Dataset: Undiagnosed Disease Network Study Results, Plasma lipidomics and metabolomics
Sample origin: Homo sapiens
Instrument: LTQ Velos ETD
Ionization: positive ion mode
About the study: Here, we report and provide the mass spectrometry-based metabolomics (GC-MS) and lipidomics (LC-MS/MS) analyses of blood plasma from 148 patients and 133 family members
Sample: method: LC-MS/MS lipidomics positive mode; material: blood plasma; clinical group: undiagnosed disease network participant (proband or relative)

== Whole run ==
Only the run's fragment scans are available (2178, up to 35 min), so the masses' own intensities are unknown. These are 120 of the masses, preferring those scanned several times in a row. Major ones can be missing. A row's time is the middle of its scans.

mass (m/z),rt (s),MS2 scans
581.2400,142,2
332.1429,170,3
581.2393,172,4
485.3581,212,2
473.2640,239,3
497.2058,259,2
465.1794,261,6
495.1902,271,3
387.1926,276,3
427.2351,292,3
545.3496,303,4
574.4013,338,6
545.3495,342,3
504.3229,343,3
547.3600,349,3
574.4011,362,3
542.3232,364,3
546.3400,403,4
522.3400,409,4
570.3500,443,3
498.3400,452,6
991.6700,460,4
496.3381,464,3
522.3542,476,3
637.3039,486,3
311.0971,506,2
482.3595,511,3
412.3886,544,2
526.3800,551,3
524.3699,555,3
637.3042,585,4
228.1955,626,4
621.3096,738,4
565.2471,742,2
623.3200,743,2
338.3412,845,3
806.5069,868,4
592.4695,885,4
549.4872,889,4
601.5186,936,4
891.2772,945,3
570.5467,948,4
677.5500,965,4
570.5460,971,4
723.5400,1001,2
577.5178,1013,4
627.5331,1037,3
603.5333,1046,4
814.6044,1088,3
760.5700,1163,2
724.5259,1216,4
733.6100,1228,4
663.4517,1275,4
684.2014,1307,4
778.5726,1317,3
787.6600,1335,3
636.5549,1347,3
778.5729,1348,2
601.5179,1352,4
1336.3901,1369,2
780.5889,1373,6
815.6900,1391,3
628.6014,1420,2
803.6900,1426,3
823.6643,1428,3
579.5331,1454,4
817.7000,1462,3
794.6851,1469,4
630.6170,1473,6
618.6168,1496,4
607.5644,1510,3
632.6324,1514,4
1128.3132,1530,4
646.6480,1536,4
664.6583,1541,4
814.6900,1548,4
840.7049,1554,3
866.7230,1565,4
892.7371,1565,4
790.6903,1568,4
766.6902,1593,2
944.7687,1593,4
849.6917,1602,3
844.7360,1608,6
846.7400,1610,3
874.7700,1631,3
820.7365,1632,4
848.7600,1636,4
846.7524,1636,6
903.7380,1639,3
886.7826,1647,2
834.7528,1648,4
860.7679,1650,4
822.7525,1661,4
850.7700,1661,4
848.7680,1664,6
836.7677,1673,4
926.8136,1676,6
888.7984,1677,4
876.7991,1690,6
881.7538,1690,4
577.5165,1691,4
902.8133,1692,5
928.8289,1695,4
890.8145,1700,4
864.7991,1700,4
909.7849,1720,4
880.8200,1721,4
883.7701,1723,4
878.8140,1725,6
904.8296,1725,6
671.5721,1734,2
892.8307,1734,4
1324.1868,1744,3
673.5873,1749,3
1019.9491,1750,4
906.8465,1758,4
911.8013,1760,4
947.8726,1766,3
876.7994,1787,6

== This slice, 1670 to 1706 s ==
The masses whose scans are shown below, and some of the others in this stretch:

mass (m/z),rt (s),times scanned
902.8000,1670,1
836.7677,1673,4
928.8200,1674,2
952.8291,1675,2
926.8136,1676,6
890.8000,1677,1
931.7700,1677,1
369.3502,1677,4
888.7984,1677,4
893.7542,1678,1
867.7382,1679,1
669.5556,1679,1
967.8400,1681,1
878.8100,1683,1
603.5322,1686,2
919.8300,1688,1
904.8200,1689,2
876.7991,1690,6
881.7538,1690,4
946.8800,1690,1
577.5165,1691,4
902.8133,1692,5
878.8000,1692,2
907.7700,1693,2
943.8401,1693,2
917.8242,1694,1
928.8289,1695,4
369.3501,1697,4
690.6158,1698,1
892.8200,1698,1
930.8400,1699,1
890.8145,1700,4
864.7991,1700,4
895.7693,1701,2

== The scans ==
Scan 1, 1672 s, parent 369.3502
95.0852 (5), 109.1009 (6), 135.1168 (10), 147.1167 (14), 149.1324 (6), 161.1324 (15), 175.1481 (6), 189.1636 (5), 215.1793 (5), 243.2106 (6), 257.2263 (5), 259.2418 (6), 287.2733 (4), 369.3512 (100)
Composition C27H45+; not identified further. Class: Steroids and steroid derivatives.
Peak assignments:
369.3512 = C27H45+ (precursor)
287.2733 = C21H35+ (loss of C6H10)
259.2418 = C19H31+ (loss of C8H14)
257.2263 = C19H29+ (loss of C8H16)
243.2106 = C18H27+ (loss of C9H18)
215.1793 = C16H23+ (loss of C11H22)
189.1636 = C14H21+ (loss of C13H24)
175.1481 = C13H19+ (loss of C14H26)
161.1324 = C12H17+
149.1324 = C11H17+
147.1167 = C11H15+
135.1168 = C10H15+
109.1009 = C8H13+
95.0852 = C7H11+

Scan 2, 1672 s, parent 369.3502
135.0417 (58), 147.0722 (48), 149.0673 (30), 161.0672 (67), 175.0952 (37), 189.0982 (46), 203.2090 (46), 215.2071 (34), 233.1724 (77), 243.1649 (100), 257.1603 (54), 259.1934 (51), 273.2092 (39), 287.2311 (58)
Composition C27H45+; not identified further. A better scan would help confirm this. Much of the strong signal is not assigned to this ion.

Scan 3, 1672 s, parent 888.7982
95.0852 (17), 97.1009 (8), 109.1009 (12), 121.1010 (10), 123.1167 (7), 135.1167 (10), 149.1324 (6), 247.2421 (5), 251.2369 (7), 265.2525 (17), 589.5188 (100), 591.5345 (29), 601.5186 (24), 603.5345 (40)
[M+NH4]+ of TG 53:3, C56H102O6 (rule-based lipid annotation).
Peak assignments:
603.5345 = C39H71O4+
601.5186 = C39H69O4+
591.5345 = C38H71O4+
589.5188 = C38H69O4+
265.2525 = C18H33O+
251.2369 = C17H31O+
247.2421 = C18H31+
149.1324 = C11H17+
135.1167 = C10H15+
123.1167 = C9H15+
121.1010 = C9H13+
109.1009 = C8H13+
97.1009 = C7H13+
95.0852 = C7H11+

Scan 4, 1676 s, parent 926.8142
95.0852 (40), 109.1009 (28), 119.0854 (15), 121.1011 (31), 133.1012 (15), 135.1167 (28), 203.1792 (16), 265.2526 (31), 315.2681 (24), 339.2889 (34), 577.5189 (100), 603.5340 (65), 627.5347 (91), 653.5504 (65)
Lipid: TG 56:5 (C59H104O6, [M+NH4]+).
Peak assignments:
653.5504 = C43H73O4+
627.5347 = C41H71O4+
603.5340 = C39H71O4+
577.5189 = C37H69O4+
339.2889 = C21H39O3+
315.2681 = C22H35O+
265.2526 = C18H33O+
203.1792 = C15H23+
135.1167 = C10H15+
133.1012 = C10H13+
121.1011 = C9H13+
119.0854 = C9H11+
109.1009 = C8H13+
95.0852 = C7H11+

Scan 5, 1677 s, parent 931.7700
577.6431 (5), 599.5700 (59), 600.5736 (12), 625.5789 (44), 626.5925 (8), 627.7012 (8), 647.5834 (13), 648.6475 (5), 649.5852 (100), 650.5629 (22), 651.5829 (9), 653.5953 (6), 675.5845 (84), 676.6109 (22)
Appears at about the same time as scan 4, and together they fit one molecule, C59H104O6, as [M+NH4]+ there and [M+Na]+ here. The ion is then C59H104NaO6+.

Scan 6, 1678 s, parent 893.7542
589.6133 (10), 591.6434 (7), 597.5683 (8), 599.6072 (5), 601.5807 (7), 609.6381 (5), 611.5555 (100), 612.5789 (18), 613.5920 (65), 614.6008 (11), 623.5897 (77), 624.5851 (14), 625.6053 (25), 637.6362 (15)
Elutes with scan 3, and together they fit one molecule, C56H102O6, as [M+NH4]+ there and [M+Na]+ here. So this ion is probably C56H102NaO6+.

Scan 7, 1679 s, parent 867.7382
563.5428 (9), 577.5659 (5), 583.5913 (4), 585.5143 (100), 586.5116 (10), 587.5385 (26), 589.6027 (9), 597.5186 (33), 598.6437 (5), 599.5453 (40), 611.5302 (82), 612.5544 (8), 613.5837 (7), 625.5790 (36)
Composition C54H100NaO6+; not identified further. A better scan would help confirm this.

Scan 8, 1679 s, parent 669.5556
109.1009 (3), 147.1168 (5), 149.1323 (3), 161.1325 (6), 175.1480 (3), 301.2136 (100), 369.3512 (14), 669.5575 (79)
A weak lead: CE 18:3, C45H74O2, [M+Na]+.
Peak assignments:
669.5575 = C45H74NaO2+ (precursor)
369.3512 = C27H45+
301.2136 = C18H30NaO2+
161.1325 = C12H17+
147.1168 = C11H15+

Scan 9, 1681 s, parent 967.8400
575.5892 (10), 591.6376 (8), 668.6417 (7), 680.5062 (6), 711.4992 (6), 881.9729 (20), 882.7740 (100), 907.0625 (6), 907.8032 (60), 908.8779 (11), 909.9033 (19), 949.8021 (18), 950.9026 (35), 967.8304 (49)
Best ion formula, uncertain: C61H111N2O6+. This ion alone may not settle the call.

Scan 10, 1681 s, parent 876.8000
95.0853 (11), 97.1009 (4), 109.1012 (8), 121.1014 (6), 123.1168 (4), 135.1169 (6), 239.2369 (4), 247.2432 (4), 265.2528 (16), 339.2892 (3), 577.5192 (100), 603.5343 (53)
Lipid: TG 52:2 (C55H102O6, [M+NH4]+). Only the total of carbons and double bonds is known.
Peak assignments:
603.5343 = C39H71O4+
577.5192 = C37H69O4+
265.2528 = C18H33O+
239.2369 = C16H31O+
135.1169 = C10H15+
123.1168 = C9H15+
121.1014 = C9H13+
109.1012 = C8H13+
95.0853 = C7H11+

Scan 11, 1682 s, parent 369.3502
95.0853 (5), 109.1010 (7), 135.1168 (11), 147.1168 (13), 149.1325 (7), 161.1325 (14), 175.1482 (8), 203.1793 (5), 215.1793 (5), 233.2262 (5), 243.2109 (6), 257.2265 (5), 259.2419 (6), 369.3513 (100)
Composition C27H45+; not identified further. Class: Steroids and steroid derivatives.
Peak assignments:
369.3513 = C27H45+ (precursor)
259.2419 = C19H31+ (loss of C8H14)
257.2265 = C19H29+ (loss of C8H16)
243.2109 = C18H27+ (loss of C9H18)
233.2262 = C17H29+ (loss of C10H16)
215.1793 = C16H23+ (loss of C11H22)
203.1793 = C15H23+ (loss of C12H22)
175.1482 = C13H19+ (loss of C14H26)
161.1325 = C12H17+
149.1325 = C11H17+
147.1168 = C11H15+
135.1168 = C10H15+
109.1010 = C8H13+
95.0853 = C7H11+

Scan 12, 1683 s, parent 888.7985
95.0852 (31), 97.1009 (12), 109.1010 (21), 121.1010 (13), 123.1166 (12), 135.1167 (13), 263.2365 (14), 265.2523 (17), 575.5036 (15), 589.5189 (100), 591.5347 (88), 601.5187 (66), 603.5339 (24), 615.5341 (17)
Lipid: TG 53:3 (C56H102O6, [M+NH4]+). Sum composition; the individual chains are not resolved.
Peak assignments:
615.5341 = C40H71O4+
603.5339 = C39H71O4+
601.5187 = C39H69O4+
591.5347 = C38H71O4+
589.5189 = C38H69O4+
575.5036 = C37H67O4+
265.2523 = C18H33O+
263.2365 = C18H31O+
135.1167 = C10H15+
123.1166 = C9H15+
121.1010 = C9H13+
109.1010 = C8H13+
97.1009 = C7H13+
95.0852 = C7H11+

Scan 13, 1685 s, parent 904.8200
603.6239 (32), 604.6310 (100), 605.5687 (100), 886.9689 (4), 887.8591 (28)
Best ion formula, uncertain: C57H108NO6+. The selected precursor is its M+2 isotope peak.

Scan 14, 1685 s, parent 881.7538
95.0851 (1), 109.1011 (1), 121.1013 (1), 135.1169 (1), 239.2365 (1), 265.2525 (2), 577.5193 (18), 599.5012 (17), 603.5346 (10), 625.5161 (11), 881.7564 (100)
Appears at about the same time as scan 10, and together they fit one molecule, C55H102O6, as [M+NH4]+ there and [M+Na]+ here. So this ion is probably C55H102NaO6+.
Peak assignments:
881.7564 = C55H102NaO6+ (precursor)
625.5161 = C39H70NaO4+
603.5346 = C39H71O4+
577.5193 = C37H69O4+
265.2525 = C18H33O+
239.2365 = C16H31O+
109.1011 = C8H13+
95.0851 = C7H11+

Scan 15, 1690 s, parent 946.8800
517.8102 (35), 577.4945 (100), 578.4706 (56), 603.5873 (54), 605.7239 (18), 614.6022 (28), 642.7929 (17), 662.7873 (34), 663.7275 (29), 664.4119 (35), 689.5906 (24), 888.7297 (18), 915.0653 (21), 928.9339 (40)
Best ion formula, uncertain: C60H116NO6+. A better scan would help confirm this.

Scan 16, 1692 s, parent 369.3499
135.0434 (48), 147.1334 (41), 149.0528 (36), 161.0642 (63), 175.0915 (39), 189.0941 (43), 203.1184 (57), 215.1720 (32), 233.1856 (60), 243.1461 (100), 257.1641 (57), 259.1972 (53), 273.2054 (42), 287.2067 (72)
Composition C27H45+; not identified further. A better scan would help confirm this. Much of the strong signal is not assigned to this ion.

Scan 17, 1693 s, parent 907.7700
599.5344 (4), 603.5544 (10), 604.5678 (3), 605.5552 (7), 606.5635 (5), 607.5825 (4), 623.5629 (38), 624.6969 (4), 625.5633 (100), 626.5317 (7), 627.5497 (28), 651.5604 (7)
Composition C57H104NaO6+; not identified further. A better scan would help confirm this.

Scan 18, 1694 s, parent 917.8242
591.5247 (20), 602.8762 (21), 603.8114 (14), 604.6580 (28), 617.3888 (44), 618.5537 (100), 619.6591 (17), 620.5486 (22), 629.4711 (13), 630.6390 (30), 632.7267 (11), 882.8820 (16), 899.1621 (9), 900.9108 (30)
Best ion formula, uncertain: C57H109N2O6+. This ion alone may not settle the call.

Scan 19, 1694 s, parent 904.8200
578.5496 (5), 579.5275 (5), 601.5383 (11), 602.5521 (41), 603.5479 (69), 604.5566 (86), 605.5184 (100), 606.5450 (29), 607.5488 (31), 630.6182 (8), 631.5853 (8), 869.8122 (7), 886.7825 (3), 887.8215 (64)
Best ion formula, uncertain: C57H108NO6+. The selected precursor is its M+2 isotope peak.

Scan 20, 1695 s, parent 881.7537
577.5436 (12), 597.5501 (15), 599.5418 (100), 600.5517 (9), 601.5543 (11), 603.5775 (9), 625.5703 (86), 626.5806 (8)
This mass peaks at the same time as that of scan 10, and together they fit one molecule, C55H102O6, as [M+NH4]+ there and [M+Na]+ here. So this ion is probably C55H102NaO6+.

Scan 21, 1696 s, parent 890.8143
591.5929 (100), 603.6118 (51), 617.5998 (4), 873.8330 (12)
Composition C56H108NO6+; not identified further. Class: Glycerolipids. A better scan would help confirm this.

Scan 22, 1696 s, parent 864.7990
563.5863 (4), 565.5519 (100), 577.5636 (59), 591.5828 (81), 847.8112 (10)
Best ion formula, uncertain: C54H106NO6+. A better scan would help confirm this.

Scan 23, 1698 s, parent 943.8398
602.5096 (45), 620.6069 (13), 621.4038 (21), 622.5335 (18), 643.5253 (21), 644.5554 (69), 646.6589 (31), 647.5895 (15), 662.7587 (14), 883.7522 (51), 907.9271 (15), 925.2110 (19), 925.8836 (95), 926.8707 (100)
Best ion formula, uncertain: C59H111N2O6+. This ion alone may not settle the call.

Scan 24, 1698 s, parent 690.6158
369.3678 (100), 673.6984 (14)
Best ion formula, uncertain: C47H80NO2+. A better scan would help confirm this. Much of the strong signal is not assigned to this ion.

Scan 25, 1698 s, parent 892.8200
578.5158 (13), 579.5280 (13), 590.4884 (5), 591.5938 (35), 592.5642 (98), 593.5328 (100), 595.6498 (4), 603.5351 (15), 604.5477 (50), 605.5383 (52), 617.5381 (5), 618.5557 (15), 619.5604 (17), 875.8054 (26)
Best ion formula, uncertain: C56H108NO6+. The selected precursor is its M+2 isotope peak.

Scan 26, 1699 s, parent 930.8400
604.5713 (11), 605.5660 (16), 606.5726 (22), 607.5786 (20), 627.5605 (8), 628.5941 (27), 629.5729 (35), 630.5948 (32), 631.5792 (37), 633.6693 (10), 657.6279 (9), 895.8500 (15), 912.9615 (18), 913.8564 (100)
Best ion formula, uncertain: C59H110NO6+. The selected precursor is its M+2 isotope peak.

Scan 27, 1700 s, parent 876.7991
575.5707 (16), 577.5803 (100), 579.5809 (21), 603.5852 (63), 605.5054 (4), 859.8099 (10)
Composition C55H106NO6+; not identified further. A better scan would help confirm this.

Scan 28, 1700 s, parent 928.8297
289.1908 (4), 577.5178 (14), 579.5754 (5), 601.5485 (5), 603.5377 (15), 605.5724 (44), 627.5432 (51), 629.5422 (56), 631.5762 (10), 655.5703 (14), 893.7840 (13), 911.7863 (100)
Best ion formula, uncertain: C59H110NO6+. A better scan would help confirm this.

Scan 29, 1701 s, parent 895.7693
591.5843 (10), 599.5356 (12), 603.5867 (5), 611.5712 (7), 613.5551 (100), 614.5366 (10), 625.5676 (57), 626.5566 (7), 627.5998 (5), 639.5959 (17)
Likely formula C56H104O6 ([M+Na]+, ion C56H104NaO6+). Class: Glycerolipids. A better scan would help confirm this.
Peak assignments:
613.5551 = C41H73O3+
611.5712 = C40H76NaO2+
599.5356 = C38H72NaO3+

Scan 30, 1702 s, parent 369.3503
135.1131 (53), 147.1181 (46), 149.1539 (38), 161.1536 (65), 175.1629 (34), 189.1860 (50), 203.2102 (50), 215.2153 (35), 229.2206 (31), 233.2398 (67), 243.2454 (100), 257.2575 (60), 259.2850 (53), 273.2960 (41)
Best ion formula, uncertain: C27H45+. A better scan would help confirm this. Much of the strong signal is not assigned to this ion.

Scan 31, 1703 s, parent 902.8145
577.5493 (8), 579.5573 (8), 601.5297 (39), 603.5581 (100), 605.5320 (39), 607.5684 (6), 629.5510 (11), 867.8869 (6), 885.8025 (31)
Best ion formula, uncertain: C57H108NO6+.
Peak assignments:
629.5510 = C41H73O4+
603.5581 = C39H73NO3+•

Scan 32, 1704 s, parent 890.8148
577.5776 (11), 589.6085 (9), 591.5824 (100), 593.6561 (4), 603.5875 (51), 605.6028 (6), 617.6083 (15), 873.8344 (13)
Elutes with scan 29, and the two masses fit one molecule, C56H104O6, as [M+Na]+ there and [M+NH4]+ here. So this ion is probably C56H108NO6+.

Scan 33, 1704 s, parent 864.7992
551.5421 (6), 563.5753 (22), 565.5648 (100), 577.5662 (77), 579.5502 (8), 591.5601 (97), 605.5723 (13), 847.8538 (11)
Best ion formula, uncertain: C54H106NO6+. A better scan would help confirm this.

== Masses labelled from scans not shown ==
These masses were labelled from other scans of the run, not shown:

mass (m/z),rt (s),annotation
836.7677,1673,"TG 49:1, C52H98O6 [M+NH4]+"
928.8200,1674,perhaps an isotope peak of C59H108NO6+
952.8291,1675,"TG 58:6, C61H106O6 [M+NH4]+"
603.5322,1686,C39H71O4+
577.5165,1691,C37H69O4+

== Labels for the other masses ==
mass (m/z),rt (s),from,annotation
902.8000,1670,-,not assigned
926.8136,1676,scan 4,"TG 56:5, C59H104O6 [M+NH4]+"
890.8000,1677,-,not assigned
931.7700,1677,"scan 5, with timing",probably [M+Na]+ of the molecule that gives 926.8136 (TG 56:5)
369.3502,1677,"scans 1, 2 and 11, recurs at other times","C27H45+ (perhaps background, or a peak's tail)"
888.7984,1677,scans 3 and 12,"TG 53:3, C56H102O6 [M+NH4]+"
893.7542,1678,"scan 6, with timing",probably [M+Na]+ of the molecule that gives 888.7984 (TG 53:3)
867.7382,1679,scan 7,probably C54H100NaO6+
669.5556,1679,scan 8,"tentatively CE 18:3, C45H74O2 [M+Na]+"
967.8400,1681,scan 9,tentatively C61H111N2O6+
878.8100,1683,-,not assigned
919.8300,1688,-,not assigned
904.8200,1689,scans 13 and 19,perhaps an isotope peak of C57H108NO6+
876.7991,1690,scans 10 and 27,"TG 52:2, C55H102O6 [M+NH4]+"
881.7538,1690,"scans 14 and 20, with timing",probably [M+Na]+ of the molecule that gives 876.7991 (TG 52:2)
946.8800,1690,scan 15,tentatively C60H116NO6+
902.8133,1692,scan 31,tentatively C57H108NO6+
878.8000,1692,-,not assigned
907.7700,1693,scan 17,probably C57H104NaO6+
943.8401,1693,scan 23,tentatively C59H111N2O6+
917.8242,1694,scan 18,tentatively C57H109N2O6+
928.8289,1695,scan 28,tentatively C59H110NO6+
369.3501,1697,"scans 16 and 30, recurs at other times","probably C27H45+ (the spectrum may be mixed) (perhaps background, or a peak's tail)"
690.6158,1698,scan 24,tentatively C47H80NO2+ (the spectrum may be mixed)
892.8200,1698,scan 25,perhaps an isotope peak of C56H108NO6+
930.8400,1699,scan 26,perhaps an isotope peak of C59H110NO6+
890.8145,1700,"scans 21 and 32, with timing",probably [M+NH4]+ of the molecule that gives 895.7693 (C56H104O6)
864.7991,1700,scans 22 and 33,tentatively C54H106NO6+
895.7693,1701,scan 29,probably C56H104O6 [M+Na]+

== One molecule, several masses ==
- At 1676 s, 2 masses probably come from one molecule, TG 56:5 (C59H104O6): 926.8136 [M+NH4]+ and 931.7700 [M+Na]+.
- At 1677 s, 2 masses probably come from one molecule, TG 53:3 (C56H102O6): 888.7984 [M+NH4]+ and 893.7542 [M+Na]+.
- At 1690 s, 2 masses probably come from one molecule, TG 52:2 (C55H102O6): 876.7991 [M+NH4]+ and 881.7538 [M+Na]+.
- At 1701 s, 2 masses probably come from one molecule, C56H104O6: 895.7693 [M+Na]+ and 890.8145 [M+NH4]+.